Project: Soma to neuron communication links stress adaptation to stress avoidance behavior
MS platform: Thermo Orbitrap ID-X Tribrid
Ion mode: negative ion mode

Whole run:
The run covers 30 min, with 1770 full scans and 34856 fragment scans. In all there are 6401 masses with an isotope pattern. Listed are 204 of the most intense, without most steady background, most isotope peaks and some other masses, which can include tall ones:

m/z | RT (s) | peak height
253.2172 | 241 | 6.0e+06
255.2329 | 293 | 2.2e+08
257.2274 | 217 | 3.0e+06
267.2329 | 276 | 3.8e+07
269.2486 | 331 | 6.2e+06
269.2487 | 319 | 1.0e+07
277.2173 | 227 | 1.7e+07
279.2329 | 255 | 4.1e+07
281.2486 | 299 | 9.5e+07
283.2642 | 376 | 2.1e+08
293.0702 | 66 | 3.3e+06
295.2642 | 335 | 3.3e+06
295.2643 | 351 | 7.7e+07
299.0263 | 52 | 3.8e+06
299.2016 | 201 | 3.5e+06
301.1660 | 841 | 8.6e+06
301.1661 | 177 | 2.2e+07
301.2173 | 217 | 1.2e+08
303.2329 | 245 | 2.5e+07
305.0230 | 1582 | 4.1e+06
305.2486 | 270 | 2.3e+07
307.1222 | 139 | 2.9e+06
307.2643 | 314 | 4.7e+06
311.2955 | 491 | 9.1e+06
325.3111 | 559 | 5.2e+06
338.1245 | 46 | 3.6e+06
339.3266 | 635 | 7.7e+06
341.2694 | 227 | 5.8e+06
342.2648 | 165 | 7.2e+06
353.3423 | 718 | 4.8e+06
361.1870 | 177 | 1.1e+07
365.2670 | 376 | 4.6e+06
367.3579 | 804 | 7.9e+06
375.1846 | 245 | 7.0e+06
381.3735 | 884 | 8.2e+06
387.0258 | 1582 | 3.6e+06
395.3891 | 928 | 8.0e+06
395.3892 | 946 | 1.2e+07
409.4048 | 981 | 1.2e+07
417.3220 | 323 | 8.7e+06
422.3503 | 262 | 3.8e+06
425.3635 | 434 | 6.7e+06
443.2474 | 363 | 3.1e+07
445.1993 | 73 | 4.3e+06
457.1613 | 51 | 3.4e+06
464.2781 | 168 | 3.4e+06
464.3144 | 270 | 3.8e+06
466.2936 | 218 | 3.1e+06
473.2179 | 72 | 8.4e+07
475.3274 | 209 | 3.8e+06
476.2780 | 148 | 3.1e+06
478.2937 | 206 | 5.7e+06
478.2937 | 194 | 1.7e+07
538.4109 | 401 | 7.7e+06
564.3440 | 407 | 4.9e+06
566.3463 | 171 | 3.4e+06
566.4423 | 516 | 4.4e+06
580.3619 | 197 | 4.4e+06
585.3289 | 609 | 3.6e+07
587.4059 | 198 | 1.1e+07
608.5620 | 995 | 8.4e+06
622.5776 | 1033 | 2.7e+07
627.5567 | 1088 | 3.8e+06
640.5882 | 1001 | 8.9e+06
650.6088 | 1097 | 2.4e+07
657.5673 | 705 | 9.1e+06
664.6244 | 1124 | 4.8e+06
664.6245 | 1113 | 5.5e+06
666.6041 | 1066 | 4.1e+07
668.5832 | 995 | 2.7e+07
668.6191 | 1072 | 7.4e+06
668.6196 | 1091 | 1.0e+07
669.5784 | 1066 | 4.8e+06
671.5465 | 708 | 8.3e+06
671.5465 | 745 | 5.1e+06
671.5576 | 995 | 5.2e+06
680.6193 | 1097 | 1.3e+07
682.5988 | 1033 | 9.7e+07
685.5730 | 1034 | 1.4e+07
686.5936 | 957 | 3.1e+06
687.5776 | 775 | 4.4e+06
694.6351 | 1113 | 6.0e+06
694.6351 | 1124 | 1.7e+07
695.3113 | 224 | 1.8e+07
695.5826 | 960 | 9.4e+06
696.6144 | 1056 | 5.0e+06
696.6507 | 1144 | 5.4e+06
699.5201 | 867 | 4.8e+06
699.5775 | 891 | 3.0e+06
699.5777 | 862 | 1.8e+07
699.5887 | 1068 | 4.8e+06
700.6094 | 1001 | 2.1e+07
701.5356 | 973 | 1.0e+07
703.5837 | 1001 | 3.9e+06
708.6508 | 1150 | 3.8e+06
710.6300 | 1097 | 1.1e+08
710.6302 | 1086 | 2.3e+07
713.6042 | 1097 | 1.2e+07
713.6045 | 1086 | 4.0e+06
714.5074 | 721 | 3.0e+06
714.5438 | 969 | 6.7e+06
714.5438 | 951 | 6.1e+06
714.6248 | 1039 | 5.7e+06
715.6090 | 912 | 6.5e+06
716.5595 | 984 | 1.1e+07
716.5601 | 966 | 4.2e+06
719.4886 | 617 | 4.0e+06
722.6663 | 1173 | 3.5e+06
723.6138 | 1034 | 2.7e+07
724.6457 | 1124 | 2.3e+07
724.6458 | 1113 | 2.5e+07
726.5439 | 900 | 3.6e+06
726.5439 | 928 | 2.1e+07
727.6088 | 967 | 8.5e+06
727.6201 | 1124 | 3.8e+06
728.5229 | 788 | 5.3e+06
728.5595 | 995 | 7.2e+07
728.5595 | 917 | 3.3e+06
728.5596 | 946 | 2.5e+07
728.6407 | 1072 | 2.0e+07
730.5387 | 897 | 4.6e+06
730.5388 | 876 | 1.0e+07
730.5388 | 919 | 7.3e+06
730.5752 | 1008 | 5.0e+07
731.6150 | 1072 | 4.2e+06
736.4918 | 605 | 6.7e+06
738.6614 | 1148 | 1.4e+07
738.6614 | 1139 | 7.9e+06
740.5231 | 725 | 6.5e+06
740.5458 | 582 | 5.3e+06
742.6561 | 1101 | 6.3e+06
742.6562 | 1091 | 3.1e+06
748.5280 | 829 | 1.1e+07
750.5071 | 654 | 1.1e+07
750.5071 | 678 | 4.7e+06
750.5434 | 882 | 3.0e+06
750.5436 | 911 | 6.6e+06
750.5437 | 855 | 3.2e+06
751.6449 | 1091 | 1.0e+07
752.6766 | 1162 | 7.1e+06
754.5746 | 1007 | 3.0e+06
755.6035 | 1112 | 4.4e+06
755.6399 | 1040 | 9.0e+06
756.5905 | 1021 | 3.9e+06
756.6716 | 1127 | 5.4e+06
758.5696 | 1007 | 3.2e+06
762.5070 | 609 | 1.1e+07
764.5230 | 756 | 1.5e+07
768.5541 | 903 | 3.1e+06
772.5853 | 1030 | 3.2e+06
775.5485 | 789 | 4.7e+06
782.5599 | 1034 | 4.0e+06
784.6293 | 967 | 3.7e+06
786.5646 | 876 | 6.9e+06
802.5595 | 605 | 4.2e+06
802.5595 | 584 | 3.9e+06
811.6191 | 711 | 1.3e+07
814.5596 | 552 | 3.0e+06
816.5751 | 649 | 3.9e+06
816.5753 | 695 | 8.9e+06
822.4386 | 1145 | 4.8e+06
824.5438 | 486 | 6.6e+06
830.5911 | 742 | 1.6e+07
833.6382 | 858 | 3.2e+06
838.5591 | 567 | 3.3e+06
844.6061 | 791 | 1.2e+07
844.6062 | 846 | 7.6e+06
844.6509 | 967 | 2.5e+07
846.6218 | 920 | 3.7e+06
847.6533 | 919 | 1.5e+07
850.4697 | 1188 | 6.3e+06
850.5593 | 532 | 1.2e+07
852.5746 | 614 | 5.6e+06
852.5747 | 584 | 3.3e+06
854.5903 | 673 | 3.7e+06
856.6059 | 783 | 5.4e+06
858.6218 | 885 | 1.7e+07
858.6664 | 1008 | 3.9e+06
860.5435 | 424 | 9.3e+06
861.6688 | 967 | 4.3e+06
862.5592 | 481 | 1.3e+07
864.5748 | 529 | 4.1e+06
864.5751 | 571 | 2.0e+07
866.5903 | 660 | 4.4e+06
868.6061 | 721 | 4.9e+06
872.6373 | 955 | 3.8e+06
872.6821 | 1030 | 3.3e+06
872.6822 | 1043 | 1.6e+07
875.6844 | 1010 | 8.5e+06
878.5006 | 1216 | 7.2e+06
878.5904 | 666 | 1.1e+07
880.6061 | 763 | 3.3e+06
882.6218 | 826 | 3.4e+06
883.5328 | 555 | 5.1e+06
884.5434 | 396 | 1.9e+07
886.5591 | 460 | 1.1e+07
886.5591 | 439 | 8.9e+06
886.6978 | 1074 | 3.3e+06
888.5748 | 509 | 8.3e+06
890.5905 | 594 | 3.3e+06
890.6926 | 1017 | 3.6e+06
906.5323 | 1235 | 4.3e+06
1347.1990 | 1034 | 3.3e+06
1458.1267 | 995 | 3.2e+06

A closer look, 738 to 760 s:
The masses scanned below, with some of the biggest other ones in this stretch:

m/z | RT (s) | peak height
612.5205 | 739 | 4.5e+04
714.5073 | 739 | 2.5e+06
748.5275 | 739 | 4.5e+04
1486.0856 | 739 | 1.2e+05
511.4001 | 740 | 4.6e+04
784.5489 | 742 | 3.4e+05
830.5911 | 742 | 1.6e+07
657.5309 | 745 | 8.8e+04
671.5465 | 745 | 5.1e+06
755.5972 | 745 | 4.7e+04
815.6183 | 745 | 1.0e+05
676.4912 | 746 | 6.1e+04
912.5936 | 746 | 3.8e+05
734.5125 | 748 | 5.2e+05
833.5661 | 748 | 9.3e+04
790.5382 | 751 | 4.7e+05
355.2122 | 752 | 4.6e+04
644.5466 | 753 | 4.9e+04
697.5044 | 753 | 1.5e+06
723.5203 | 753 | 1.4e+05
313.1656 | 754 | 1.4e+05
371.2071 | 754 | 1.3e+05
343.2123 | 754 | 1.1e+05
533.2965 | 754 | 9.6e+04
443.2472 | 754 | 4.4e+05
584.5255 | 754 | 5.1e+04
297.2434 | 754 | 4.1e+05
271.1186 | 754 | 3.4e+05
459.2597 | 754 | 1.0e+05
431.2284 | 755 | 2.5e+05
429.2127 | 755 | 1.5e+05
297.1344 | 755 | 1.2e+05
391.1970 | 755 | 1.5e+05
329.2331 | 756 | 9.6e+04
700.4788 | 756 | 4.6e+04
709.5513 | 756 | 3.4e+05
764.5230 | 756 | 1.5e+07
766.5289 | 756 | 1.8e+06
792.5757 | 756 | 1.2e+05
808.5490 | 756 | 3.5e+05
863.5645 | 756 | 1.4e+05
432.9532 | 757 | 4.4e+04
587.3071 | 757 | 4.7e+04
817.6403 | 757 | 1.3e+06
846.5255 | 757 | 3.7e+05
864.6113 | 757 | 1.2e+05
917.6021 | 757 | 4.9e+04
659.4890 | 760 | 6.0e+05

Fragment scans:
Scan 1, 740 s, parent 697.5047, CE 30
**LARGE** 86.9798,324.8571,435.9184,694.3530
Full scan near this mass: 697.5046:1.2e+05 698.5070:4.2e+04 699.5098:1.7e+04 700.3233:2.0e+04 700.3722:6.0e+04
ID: Likely inorganic or metal-containing ion. Estimated probability 0.65.

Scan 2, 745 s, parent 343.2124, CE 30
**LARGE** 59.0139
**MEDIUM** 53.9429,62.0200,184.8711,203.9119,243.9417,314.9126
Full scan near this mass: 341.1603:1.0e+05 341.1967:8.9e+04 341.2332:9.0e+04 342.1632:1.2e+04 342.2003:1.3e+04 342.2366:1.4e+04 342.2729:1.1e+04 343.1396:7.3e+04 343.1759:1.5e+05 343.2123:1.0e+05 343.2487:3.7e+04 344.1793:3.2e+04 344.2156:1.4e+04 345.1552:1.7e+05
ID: Ion formula C18H31O6-; adduct and structure open. A better scan would help confirm this. The spectrum may be mixed.

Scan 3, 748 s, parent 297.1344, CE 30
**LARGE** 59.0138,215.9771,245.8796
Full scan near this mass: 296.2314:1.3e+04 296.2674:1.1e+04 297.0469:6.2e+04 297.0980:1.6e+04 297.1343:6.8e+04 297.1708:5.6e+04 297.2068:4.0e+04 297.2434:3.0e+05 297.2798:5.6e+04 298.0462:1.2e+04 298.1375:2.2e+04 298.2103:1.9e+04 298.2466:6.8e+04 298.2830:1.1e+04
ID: Best ion formula, uncertain: C15H21O6-. A better scan would help confirm this. The spectrum may be mixed.

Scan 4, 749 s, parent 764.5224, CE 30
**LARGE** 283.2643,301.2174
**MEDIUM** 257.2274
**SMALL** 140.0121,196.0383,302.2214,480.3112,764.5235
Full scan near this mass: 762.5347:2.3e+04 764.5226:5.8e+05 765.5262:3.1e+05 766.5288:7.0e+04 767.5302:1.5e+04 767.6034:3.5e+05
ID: Level 3: PE 18:0_20:5 | C43H76NO8P | [M-H]-.
Peak formulas, by exact mass: 140.0121 C2H7NO4P-; 196.0383 C5H11NO5P-; 257.2274 C19H29-; 283.2643 C18H35O2-; 301.2174 C20H29O2-; 764.5235 C43H75NO8P- (precursor)

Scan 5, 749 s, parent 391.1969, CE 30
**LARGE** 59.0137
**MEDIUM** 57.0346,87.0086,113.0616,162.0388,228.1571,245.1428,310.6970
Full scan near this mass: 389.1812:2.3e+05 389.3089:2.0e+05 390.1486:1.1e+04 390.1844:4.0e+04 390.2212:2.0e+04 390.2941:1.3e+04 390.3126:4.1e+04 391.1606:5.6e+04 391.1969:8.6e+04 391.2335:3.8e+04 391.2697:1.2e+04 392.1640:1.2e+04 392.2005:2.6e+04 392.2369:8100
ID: Best ion formula, uncertain: C18H31O9-. Estimated probability 0.66. The spectrum may be mixed.
Peak formulas, by exact mass: 57.0346 C3H5O-; 59.0137 C2H3O2-; 87.0086 C3H3O3-; 113.0616 C6H9O2-

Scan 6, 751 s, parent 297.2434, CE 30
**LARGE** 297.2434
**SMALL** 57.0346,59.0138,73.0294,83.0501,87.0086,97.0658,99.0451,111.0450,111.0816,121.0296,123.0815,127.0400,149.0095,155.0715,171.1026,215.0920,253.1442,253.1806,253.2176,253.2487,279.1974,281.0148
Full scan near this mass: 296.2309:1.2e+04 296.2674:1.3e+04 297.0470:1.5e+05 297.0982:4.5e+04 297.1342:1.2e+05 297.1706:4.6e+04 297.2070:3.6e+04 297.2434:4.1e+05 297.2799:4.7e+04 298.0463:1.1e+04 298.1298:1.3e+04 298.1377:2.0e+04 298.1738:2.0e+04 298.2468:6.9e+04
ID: C18H33O3-; most likely C18H34O3 as [M-H]-. No structure assigned. Estimated probability 0.79. The spectrum may be mixed.
Peak formulas, by exact mass: 57.0346 C3H5O-; 59.0138 C2H3O2-; 73.0294 C3H5O2-; 83.0501 C5H7O-; 87.0086 C3H3O3-; 97.0658 C6H9O-; 99.0451 C5H7O2- loss of C13H26O; 111.0450 C6H7O2- loss of C12H26O; 111.0816 C7H11O- loss of C11H22O2; 123.0815 C8H11O- loss of C10H22O2; 127.0400 C6H7O3- loss of C12H26; 155.0715 C8H11O3- loss of C10H22; 171.1026 C9H15O3- loss of C9H18; 253.1806 C15H25O3- loss of C3H8; 253.2176 C16H29O2- loss of C2H4O; 297.2434 C18H33O3- (precursor)

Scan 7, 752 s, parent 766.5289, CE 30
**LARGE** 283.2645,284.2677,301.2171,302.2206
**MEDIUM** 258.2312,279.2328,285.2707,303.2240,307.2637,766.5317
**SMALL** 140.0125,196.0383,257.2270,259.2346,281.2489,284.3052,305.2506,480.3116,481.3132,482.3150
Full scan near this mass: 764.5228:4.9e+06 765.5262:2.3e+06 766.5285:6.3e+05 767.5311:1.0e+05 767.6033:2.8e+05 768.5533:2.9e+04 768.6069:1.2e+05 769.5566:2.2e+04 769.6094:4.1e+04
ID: Best ion formula, uncertain: C43H75NO8P-. The selected precursor is its M+2 isotope peak. Estimated probability 0.53.

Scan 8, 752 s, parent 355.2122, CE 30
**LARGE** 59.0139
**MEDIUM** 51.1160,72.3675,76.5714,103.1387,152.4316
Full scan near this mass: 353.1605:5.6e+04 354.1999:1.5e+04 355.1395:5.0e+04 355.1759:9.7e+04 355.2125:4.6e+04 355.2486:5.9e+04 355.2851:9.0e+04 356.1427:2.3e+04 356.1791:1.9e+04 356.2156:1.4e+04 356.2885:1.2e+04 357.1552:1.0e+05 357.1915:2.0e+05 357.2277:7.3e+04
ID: Best ion formula, uncertain: C19H31O6-. Another ion of the same compound would help confirm this. Much of the strong signal is not assigned to this ion. The spectrum may be mixed.

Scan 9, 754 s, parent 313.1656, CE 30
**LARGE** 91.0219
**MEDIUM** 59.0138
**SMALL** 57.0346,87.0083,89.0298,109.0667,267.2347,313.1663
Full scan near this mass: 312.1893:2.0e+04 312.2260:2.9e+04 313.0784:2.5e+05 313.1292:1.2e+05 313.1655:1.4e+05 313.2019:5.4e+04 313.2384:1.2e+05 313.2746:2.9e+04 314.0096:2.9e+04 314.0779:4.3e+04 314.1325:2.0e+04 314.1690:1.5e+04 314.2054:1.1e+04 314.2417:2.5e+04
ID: Best ion formula, uncertain: C16H25O6-. A better scan would help confirm this. Much of the strong signal is not assigned to this ion. The spectrum may be mixed.

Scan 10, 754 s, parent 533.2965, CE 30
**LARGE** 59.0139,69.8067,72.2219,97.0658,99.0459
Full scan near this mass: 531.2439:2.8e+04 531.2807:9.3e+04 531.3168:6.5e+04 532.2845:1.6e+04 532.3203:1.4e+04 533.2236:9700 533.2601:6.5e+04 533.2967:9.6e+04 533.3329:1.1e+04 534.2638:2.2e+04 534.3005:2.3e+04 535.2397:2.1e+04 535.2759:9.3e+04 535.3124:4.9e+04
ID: Best ion formula, uncertain: C26H45O11-. A better scan would help confirm this. Estimated probability 0.71.
Peak formulas, by exact mass: 59.0139 C2H3O2-; 97.0658 C6H9O-; 99.0459 C5H7O2-

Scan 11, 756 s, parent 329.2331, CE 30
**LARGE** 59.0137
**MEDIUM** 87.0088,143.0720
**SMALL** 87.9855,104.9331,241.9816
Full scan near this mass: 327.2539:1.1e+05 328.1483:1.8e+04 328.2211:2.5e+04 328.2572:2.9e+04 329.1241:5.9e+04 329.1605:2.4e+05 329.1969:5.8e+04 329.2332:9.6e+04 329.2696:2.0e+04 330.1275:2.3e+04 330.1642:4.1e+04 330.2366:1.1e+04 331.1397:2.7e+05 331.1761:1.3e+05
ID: Best ion formula, uncertain: C18H33O5-. Estimated probability 0.57. The spectrum may be mixed.
Peak formulas, by exact mass: 59.0137 C2H3O2-; 87.0088 C3H3O3-; 143.0720 C7H11O3- loss of C11H22O2

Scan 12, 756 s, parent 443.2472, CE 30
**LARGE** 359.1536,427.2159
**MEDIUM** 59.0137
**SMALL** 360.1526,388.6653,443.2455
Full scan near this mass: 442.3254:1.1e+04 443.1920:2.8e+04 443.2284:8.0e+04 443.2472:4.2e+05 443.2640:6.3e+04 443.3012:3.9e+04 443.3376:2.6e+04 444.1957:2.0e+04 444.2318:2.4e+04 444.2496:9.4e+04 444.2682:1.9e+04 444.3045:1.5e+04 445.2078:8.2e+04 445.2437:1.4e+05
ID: Candidate ion formulas, none certain: C23H39O6S- 0.82; C26H36ClN2O2- 0.13. If right, neutral C23H40O6S, [M-H]-. Under C23H39O6S-: assigned ions: 427.2159 C22H35O6S-, 359.1536 C17H27O6S-, 59.0137 C2H3O2-.

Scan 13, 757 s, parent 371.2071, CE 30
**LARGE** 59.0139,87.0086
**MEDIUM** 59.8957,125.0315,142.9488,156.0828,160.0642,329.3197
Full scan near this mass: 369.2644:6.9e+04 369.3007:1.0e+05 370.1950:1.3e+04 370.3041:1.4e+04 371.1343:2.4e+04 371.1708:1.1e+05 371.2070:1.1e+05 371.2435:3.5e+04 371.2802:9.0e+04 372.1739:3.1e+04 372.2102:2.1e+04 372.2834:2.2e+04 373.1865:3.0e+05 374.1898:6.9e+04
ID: Best ion formula, uncertain: C19H31O7-. Estimated probability 0.77. The spectrum may be mixed.
Peak formulas, by exact mass: 59.0139 C2H3O2-; 87.0086 C3H3O3-

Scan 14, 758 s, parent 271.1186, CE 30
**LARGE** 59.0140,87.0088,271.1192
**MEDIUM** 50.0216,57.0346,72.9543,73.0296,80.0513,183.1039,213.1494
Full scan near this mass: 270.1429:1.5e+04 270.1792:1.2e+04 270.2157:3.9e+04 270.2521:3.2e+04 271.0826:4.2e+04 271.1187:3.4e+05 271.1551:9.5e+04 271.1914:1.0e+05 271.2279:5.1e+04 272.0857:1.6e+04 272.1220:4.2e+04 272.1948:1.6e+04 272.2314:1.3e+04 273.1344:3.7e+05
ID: Ion formula C13H19O6-; adduct and structure open. A better scan would help confirm this. Estimated probability 0.97.
Peak formulas, by exact mass: 57.0346 C3H5O-; 59.0140 C2H3O2-; 73.0296 C3H5O2- loss of C10H14O4; 87.0088 C3H3O3- loss of C10H16O3; 271.1192 C13H19O6- (precursor)

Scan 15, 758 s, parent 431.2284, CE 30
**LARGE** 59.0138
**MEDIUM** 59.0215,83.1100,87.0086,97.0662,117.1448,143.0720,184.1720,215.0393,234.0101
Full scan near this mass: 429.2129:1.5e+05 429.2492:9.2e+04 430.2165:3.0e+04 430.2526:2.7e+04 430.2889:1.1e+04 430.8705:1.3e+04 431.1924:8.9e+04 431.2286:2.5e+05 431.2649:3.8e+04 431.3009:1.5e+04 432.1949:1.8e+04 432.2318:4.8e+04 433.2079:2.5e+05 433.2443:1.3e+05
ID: Ion formula C21H35O9-; adduct and structure open. A better scan would help confirm this. Estimated probability 0.98.
Peak formulas, by exact mass: 59.0138 C2H3O2-; 87.0086 C3H3O3-; 97.0662 C6H9O-; 143.0720 C7H11O3-

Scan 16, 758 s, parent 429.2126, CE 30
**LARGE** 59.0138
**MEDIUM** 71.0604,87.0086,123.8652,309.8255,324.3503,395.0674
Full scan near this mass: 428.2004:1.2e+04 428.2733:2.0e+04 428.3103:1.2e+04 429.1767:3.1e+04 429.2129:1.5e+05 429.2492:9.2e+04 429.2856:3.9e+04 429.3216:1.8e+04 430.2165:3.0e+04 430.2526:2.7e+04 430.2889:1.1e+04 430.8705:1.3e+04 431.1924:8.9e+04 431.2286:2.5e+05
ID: Best ion formula, uncertain: C21H33O9-. A better scan would help confirm this. Estimated probability 0.83. The spectrum may be mixed.
Peak formulas, by exact mass: 59.0138 C2H3O2-; 87.0086 C3H3O3-

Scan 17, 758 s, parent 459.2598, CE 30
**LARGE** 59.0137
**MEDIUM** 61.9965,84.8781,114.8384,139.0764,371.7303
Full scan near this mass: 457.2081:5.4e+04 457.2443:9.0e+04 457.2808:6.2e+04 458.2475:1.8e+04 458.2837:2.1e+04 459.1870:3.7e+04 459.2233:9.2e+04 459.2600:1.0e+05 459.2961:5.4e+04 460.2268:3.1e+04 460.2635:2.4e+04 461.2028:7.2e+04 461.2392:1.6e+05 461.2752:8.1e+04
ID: Best ion formula, uncertain: C23H39O9-. A better scan would help confirm this. Estimated probability 0.74. The spectrum may be mixed.
Peak formulas, by exact mass: 59.0137 C2H3O2-; 139.0764 C8H11O2-

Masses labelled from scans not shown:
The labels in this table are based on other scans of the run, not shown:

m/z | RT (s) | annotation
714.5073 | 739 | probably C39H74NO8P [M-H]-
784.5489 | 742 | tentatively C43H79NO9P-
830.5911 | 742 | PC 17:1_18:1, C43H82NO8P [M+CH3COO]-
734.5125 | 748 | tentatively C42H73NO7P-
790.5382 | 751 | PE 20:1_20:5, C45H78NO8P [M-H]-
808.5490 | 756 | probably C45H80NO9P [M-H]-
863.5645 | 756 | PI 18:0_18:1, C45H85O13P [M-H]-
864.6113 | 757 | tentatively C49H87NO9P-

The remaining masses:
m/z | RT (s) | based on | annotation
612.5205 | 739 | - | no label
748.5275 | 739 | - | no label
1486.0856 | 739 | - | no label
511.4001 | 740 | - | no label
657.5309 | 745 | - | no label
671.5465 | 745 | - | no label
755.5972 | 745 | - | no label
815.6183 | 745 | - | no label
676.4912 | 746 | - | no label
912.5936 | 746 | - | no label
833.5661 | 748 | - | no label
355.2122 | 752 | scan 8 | tentatively C19H31O6- (the spectrum may be mixed)
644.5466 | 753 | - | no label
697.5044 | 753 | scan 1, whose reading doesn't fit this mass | no label
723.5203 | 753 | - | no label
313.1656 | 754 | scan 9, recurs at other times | tentatively C16H25O6- (the spectrum may be mixed) (perhaps background, or a peak's tail)
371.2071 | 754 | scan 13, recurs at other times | tentatively C19H31O7- (the spectrum may be mixed) (perhaps background, or a peak's tail)
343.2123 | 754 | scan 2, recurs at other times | probably C18H31O6- (the spectrum may be mixed) (perhaps background, or a peak's tail)
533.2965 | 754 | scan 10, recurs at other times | tentatively C26H45O11- (perhaps background, or a peak's tail)
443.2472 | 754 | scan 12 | no label
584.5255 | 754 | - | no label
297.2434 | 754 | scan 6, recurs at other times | probably C18H34O3 [M-H]- (the spectrum may be mixed) (perhaps background, or a peak's tail)
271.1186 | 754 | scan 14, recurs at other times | probably C13H19O6- (perhaps background, or a peak's tail)
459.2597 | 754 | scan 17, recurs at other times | tentatively C23H39O9- (the spectrum may be mixed) (perhaps background, or a peak's tail)
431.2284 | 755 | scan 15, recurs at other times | probably C21H35O9- (perhaps background, or a peak's tail)
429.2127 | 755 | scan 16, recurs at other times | tentatively C21H33O9- (the spectrum may be mixed) (perhaps background, or a peak's tail)
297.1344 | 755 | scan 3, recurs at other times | tentatively C15H21O6- (the spectrum may be mixed) (perhaps background, or a peak's tail)
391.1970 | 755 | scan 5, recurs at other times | tentatively C18H31O9- (the spectrum may be mixed) (perhaps background, or a peak's tail)
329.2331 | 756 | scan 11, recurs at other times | tentatively C18H33O5- (the spectrum may be mixed) (perhaps background, or a peak's tail)
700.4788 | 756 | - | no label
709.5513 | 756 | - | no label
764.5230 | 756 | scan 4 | PE 18:0_20:5, C43H76NO8P [M-H]-
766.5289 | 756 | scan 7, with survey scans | probably an isotope peak of 764.5230
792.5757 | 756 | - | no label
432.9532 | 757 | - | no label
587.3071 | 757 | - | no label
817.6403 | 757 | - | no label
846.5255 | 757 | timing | probably [M-H+CH3COONa]- of the molecule that gives 764.5230 (PE 18:0_20:5)
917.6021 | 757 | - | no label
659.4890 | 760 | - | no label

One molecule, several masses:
- At 756 s, 2 masses probably come from one molecule, PE 18:0_20:5 (C43H76NO8P): 764.5230 [M-H]- and 846.5255 [M-H+CH3COONa]-.